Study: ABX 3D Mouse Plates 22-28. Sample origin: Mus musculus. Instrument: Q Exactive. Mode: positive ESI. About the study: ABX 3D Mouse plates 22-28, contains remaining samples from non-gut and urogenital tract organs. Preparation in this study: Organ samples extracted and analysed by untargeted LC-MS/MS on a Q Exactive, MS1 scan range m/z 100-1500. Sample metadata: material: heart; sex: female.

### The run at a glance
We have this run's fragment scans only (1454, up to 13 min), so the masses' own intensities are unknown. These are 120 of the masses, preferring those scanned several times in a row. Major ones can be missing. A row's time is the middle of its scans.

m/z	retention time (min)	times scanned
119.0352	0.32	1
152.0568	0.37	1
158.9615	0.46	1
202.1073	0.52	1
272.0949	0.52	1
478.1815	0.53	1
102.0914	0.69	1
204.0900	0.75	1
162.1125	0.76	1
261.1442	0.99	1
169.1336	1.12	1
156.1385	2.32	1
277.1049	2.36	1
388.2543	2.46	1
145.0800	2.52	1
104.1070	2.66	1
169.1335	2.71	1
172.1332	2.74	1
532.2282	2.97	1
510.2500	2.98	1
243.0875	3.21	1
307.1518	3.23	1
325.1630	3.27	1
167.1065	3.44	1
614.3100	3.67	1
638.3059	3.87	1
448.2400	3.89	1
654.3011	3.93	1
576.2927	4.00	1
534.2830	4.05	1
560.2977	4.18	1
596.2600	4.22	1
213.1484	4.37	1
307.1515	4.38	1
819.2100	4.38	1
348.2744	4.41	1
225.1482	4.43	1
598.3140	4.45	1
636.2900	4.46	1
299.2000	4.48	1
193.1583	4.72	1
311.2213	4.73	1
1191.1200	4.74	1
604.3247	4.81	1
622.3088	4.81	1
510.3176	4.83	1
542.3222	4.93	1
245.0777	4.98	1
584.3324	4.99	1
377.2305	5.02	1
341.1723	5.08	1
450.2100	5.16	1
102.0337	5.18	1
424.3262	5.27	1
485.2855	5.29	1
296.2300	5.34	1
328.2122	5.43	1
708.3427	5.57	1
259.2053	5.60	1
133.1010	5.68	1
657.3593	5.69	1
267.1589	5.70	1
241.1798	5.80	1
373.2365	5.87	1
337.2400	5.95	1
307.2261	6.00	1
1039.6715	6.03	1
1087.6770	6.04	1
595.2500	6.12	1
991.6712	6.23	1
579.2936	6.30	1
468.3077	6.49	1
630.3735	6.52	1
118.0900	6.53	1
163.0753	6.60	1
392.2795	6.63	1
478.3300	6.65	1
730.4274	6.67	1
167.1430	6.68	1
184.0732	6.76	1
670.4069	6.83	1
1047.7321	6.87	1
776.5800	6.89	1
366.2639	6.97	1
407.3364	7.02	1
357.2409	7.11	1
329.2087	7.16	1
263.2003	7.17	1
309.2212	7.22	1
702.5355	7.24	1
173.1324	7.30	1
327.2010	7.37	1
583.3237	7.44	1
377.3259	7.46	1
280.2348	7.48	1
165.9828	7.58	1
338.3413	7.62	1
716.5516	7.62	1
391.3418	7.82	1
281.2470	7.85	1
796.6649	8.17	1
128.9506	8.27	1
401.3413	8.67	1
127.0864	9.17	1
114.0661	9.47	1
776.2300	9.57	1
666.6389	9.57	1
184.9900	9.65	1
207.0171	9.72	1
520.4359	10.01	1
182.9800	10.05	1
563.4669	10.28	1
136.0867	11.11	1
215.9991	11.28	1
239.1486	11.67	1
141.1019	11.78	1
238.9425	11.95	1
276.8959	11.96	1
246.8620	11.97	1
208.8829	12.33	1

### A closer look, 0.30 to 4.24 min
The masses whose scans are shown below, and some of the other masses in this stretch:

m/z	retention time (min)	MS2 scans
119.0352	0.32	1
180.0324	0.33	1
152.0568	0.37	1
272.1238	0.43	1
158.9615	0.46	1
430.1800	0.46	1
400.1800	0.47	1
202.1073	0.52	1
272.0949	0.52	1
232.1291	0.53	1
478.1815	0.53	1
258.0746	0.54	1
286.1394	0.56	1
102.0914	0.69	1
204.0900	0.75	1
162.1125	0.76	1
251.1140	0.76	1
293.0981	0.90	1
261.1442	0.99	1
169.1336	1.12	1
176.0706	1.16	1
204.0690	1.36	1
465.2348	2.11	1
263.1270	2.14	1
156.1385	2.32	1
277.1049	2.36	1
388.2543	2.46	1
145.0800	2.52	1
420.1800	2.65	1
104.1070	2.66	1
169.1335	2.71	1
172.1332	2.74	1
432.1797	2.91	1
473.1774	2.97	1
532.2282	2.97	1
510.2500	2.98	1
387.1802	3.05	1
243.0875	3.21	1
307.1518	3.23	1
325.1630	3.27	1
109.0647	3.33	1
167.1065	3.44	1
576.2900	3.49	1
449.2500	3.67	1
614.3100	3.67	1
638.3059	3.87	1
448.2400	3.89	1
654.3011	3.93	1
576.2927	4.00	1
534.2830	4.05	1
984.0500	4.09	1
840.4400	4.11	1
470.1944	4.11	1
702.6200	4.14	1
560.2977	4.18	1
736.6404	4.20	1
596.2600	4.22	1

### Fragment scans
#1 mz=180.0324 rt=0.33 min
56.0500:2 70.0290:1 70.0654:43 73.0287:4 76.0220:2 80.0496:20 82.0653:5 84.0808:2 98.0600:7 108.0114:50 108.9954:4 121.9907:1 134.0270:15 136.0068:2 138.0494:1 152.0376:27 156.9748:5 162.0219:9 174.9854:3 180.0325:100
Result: Composition C5H10NO4S+; not identified further. Confidence 0.99.
Peaks: 180.0325 precursor; 162.0219 C5H8NO3S+ (H2O lost); 152.0376 C4H10NO3S+ (CO lost); 136.0068 C3H6NO3S+ (C2H4O lost); 134.0270 C4H8NO2S+ (CH2O2 lost); 108.9954 C2H5O3S+ (C3H5NO lost); 108.0114 C2H6NO2S+ (C3H4O2 lost); 98.0600 C5H8NO+ (H2O3S lost); 82.0653 C5H8N+ (H2O4S lost); 80.0496 C5H6N+; 73.0287 C3H5O2+; 70.0654 C4H8N+

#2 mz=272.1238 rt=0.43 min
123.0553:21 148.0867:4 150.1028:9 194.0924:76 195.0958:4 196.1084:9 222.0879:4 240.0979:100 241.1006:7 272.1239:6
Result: Ion C11H18N3O5+, likely [M+H]+ of C11H17N3O5; structure open. Confidence 0.85.
Structure candidates for C11H17N3O5 [M+H]+, most likely first: COC(C)C(NC(Cc1cnc[nH]1)C(=O)O)C(=O)O (in silico): 14%; none of these: 86%
Peaks: 272.1239 precursor; 240.0979 C10H14N3O4+ (CH4O lost); 196.1084 C9H14N3O2+ (C2H4O3 lost); 194.0924 C9H12N3O2+ (C2H6O3 lost); 150.1028 C8H12N3+; 123.0553 C6H7N2O+

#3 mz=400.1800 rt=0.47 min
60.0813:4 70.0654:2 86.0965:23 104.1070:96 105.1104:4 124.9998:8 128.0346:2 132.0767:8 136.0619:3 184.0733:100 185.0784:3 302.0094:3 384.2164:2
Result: Small ions: 104.1070 C5H14NO+, 86.0965 C5H12N+. Often a marker: 104.1070 (choline); isomers are possible.

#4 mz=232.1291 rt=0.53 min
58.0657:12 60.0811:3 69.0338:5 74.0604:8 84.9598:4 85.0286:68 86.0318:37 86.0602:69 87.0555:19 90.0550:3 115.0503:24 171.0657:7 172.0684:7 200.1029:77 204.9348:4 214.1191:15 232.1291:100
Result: Best ion formula, uncertain: C9H18N3O4+. Confidence 0.75.
Peaks: 232.1291 precursor; 214.1191 C9H16N3O3+ (H2O lost); 200.1029 C8H14N3O3+ (CH4O lost); 171.0657 C8H11O4+ (CH7N3 lost); 115.0503 C4H7N2O2+; 90.0550 C3H8NO2+; 87.0555 C3H7N2O+; 86.0602 C4H8NO+; 85.0286 C4H5O2+; 74.0604 C3H8NO+; 69.0338 C4H5O+; 60.0811 C3H10N+; 58.0657 C3H8N+

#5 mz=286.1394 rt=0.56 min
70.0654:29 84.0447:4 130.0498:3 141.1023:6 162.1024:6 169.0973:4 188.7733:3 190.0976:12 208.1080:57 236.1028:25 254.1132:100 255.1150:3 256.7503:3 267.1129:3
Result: Ion C12H20N3O5+, likely [M+H]+ of C12H19N3O5; structure open. Confidence 0.88.
Peaks: 254.1132 C11H16N3O4+ (CH4O lost); 236.1028 C11H14N3O3+; 208.1080 C10H14N3O2+ (C2H6O3 lost); 190.0976 C10H12N3O+; 162.1024 C9H12N3+; 141.1023 C7H13N2O+; 70.0654 C4H8N+

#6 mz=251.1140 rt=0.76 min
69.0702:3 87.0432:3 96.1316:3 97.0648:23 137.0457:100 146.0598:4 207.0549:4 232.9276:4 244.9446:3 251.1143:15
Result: Ion C11H15N4O3+, likely [M+H]+ of C11H14N4O3; structure open. This scan alone may not settle the call. Confidence 0.86.
Peaks: 251.1143 precursor; 146.0598 C9H8NO+; 137.0457 C5H5N4O+; 97.0648 C6H9O+

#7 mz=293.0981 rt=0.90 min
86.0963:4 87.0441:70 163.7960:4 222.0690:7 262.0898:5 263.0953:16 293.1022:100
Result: Small ions: 87.0441 C4H7O2+, 86.0963 C5H12N+.

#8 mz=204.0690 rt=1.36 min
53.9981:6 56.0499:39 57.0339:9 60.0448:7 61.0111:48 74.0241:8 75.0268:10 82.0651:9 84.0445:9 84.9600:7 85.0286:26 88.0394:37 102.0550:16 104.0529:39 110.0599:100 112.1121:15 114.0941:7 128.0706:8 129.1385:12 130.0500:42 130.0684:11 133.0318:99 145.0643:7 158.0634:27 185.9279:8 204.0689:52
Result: Best ion formula, uncertain: C8H14NO3S+. Confidence 0.74. Class: Carboxylic acids and derivatives.
Peaks: 204.0689 precursor; 158.0634 C7H12NOS+ (CH2O2 lost); 133.0318 C5H9O2S+ (C3H5NO lost); 130.0684 C6H12NS+ (C2H2O3 lost); 130.0500 C5H8NO3+ (C3H6S lost); 128.0706 C6H10NO2+ (C2H4OS lost); 112.1121 C7H14N+ (CO3S lost); 110.0599 C6H8NO+ (C2H6O2S lost); 104.0529 C4H10NS+; 102.0550 C4H8NO2+; 88.0394 C3H6NO2+; 85.0286 C4H5O2+; 84.0445 C4H6NO+; 82.0651 C5H8N+; 75.0268 C3H7S+; 74.0241 C2H4NO2+; 61.0111 C2H5S+; 60.0448 C2H6NO+; 57.0339 C3H5O+; 56.0499 C3H6N+; 53.9981 C2NO+

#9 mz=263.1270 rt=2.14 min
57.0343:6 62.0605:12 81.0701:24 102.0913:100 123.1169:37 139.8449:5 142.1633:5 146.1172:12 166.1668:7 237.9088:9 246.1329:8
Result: Small ions: 123.1169 C9H15+, 102.0913 C5H12NO+, 81.0701 C6H9+, 62.0605 C2H8NO+.

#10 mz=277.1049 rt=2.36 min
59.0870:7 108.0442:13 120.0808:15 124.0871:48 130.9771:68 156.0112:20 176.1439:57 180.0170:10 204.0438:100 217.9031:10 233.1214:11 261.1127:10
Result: Small ions: 124.0871 C6H10N3+, 120.0808 C8H10N+, 108.0442 C6H6NO+. Often a marker: 120.0808 (phenylalanine immonium); isomers are possible.

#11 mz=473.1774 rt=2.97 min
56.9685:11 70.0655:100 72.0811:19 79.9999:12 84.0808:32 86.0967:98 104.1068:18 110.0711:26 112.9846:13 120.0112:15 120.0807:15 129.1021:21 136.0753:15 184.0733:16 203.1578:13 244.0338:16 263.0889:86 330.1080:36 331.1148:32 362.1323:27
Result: Small ions: 129.1021 C6H13N2O+, 120.0807 C8H10N+, 110.0711 C5H8N3+, 104.1068 C5H14NO+, 86.0967 C5H12N+, 84.0808 C5H10N+, 72.0811 C4H10N+, 70.0655 C4H8N+. Often a marker: 120.0807 (phenylalanine immonium), 110.0711 (histidine immonium), 104.1068 (choline); isomers are possible. Ranked ion formulas (unconfirmed): C21H25N6O7+ 0.12.

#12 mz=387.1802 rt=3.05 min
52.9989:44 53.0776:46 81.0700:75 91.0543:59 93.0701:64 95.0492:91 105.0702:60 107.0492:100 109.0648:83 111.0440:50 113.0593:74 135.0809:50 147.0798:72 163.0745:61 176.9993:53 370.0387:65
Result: Best ion formula, uncertain: C22H27O6+. Confidence 0.80.
Peaks: 163.0745 C10H11O2+; 147.0798 C10H11O+; 135.0809 C9H11O+; 113.0593 C6H9O2+; 111.0440 C6H7O2+; 109.0648 C7H9O+; 107.0492 C7H7O+; 105.0702 C8H9+; 95.0492 C6H7O+; 93.0701 C7H9+; 91.0543 C7H7+; 81.0700 C6H9+

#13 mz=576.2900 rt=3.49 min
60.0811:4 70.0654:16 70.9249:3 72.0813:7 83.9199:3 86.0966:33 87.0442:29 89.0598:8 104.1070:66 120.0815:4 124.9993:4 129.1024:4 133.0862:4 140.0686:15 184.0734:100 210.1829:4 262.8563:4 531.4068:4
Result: Small ions: 104.1070 C5H14NO+, 89.0598 C4H9O2+, 87.0442 C4H7O2+, 86.0966 C5H12N+, 72.0813 C4H10N+, 70.0654 C4H8N+. Often a marker: 104.1070 (choline), 70.0654 (proline immonium); isomers are possible.

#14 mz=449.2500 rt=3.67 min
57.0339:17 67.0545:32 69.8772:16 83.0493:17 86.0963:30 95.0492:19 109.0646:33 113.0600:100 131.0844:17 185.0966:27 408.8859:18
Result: Small ions: 113.0600 C6H9O2+, 109.0646 C7H9O+, 95.0492 C6H7O+, 86.0963 C5H12N+, 83.0493 C5H7O+, 67.0545 C5H7+, 57.0339 C3H5O+. Often a marker: 86.0963 (leucine or isoleucine immonium); isomers are possible. Ranked ion formulas (unconfirmed): C20H37N2O9+ 0.11.

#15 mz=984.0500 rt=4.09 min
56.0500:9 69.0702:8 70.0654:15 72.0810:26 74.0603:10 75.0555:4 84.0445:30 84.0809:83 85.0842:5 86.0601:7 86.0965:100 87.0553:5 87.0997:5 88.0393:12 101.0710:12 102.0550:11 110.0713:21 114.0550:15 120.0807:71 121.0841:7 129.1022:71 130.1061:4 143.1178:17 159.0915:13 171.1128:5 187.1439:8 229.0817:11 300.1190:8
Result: Small ions: 171.1128 C8H15N2O2+, 159.0915 C10H11N2+, 143.1178 C7H15N2O+, 129.1022 C6H13N2O+, 120.0807 C8H10N+, 114.0550 C5H8NO2+, 110.0713 C5H8N3+, 102.0550 C4H8NO2+, 101.0710 C4H9N2O+, 88.0393 C3H6NO2+, 86.0965 C5H12N+, 86.0601 C4H8NO+, 84.0809 C5H10N+, 84.0445 C4H6NO+, 74.0603 C3H8NO+, 72.0810 C4H10N+, 70.0654 C4H8N+, 69.0702 C5H9+, 56.0500 C3H6N+. Often a marker: 120.0807 (phenylalanine immonium), 110.0713 (histidine immonium), 86.0965 (leucine or isoleucine immonium); isomers are possible.

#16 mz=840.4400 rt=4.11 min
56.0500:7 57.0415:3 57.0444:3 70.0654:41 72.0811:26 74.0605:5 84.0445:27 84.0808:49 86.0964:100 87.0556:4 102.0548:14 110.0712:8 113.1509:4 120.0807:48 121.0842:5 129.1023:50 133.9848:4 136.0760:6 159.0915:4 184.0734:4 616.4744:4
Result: Small ions: 136.0760 C8H10NO+, 129.1023 C6H13N2O+, 120.0807 C8H10N+, 110.0712 C5H8N3+, 102.0548 C4H8NO2+, 86.0964 C5H12N+, 84.0808 C5H10N+, 84.0445 C4H6NO+, 72.0811 C4H10N+, 70.0654 C4H8N+, 56.0500 C3H6N+. Often a marker: 120.0807 (phenylalanine immonium), 84.0808 (lysine or pipecolate immonium), 84.0445 (glutamate or glutamine fragment); isomers are possible.

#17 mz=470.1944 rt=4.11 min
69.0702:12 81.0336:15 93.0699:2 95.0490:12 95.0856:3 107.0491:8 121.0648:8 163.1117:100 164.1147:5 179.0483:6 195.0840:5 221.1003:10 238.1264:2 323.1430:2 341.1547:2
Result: C21H32N3O7S+ fits the precursor's mass; [M+H]+ of C21H31N3O7S. Structure not assigned.
Peaks: 221.1003 C13H17OS+; 195.0840 C11H15OS+; 163.1117 C11H15O+; 121.0648 C8H9O+; 107.0491 C7H7O+; 95.0490 C6H7O+; 81.0336 C5H5O+; 69.0702 C5H9+

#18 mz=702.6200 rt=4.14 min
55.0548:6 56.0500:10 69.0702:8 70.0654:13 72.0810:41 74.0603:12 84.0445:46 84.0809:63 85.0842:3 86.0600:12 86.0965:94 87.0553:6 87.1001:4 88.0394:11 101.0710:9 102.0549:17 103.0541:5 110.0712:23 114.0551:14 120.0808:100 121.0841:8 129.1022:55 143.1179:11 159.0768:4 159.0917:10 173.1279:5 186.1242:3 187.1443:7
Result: Small ions: 159.0917 C10H11N2+, 143.1179 C7H15N2O+, 129.1022 C6H13N2O+, 120.0808 C8H10N+, 114.0551 C5H8NO2+, 110.0712 C5H8N3+, 102.0549 C4H8NO2+, 101.0710 C4H9N2O+, 88.0394 C3H6NO2+, 87.0553 C3H7N2O+, 86.0965 C5H12N+, 86.0600 C4H8NO+, 84.0809 C5H10N+, 84.0445 C4H6NO+, 74.0603 C3H8NO+, 72.0810 C4H10N+, 70.0654 C4H8N+, 69.0702 C5H9+, 56.0500 C3H6N+, 55.0548 C4H7+. Often a marker: 120.0808 (phenylalanine immonium), 110.0712 (histidine immonium), 86.0965 (leucine or isoleucine immonium); isomers are possible.

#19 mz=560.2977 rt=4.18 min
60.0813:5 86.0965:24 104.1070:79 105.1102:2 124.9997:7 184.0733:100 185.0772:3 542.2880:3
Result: Formula C27H46NO9P ([M+H]+), rings plus double bonds: 6. No structure assigned.
Peaks: 184.0733 C5H15NO4P+; 124.9997 C2H6O4P+; 104.1070 C5H14NO+; 86.0965 C5H12N+; 60.0813 C3H10N+

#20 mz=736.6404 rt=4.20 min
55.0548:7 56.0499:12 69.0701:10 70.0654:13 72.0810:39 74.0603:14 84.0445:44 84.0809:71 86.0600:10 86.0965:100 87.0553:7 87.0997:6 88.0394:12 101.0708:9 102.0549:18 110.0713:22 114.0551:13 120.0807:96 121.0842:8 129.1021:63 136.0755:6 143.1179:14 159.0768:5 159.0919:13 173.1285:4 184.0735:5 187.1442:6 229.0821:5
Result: Small ions: 159.0919 C10H11N2+, 159.0768 C6H11N2O3+, 143.1179 C7H15N2O+, 136.0755 C8H10NO+, 129.1021 C6H13N2O+, 120.0807 C8H10N+, 114.0551 C5H8NO2+, 110.0713 C5H8N3+, 102.0549 C4H8NO2+, 101.0708 C4H9N2O+, 88.0394 C3H6NO2+, 87.0553 C3H7N2O+, 86.0965 C5H12N+, 86.0600 C4H8NO+, 84.0809 C5H10N+, 84.0445 C4H6NO+, 74.0603 C3H8NO+, 72.0810 C4H10N+, 70.0654 C4H8N+, 69.0701 C5H9+, 56.0499 C3H6N+, 55.0548 C4H7+. Often a marker: 120.0807 (phenylalanine immonium), 110.0713 (histidine immonium), 84.0809 (lysine or pipecolate immonium); isomers are possible. Ranked ion formulas (unconfirmed): C40H86N3O8+ 0.10.

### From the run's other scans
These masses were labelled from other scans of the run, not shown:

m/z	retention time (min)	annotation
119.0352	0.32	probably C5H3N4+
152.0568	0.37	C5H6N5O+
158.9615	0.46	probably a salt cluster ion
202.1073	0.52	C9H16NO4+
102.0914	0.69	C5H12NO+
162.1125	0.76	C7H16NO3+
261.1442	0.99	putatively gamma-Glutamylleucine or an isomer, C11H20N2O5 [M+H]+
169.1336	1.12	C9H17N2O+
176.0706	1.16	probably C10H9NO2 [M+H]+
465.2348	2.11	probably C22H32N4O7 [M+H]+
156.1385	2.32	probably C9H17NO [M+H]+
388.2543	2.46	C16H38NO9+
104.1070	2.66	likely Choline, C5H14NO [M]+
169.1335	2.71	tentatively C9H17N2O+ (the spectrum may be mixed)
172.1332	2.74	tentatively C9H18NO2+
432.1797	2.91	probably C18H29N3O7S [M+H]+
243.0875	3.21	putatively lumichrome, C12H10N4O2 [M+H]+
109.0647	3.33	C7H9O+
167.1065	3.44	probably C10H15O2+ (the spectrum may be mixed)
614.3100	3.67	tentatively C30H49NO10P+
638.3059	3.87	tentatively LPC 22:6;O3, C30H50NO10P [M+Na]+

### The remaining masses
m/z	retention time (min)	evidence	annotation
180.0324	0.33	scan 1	C5H10NO4S+
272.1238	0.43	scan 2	probably C11H17N3O5 [M+H]+
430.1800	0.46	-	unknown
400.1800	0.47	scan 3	unknown
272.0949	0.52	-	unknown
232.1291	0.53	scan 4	tentatively C9H18N3O4+
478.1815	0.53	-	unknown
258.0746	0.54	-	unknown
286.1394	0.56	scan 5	probably C12H19N3O5 [M+H]+
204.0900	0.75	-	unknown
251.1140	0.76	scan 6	probably C11H14N4O3 [M+H]+
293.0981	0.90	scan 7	unknown
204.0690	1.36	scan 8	tentatively C8H14NO3S+
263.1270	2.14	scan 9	unknown
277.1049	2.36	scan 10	unknown
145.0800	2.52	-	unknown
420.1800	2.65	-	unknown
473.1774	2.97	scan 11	unknown
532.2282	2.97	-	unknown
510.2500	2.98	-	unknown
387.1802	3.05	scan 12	tentatively C22H27O6+
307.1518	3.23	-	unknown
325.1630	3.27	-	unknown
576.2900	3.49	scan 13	unknown
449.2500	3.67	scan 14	unknown
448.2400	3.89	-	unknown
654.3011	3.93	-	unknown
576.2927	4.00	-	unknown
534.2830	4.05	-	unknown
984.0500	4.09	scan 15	unknown
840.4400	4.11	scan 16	unknown
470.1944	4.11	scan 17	probably C21H31N3O7S [M+H]+
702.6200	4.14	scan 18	unknown
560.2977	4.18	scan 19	probably C27H46NO9P [M+H]+
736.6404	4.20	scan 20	unknown
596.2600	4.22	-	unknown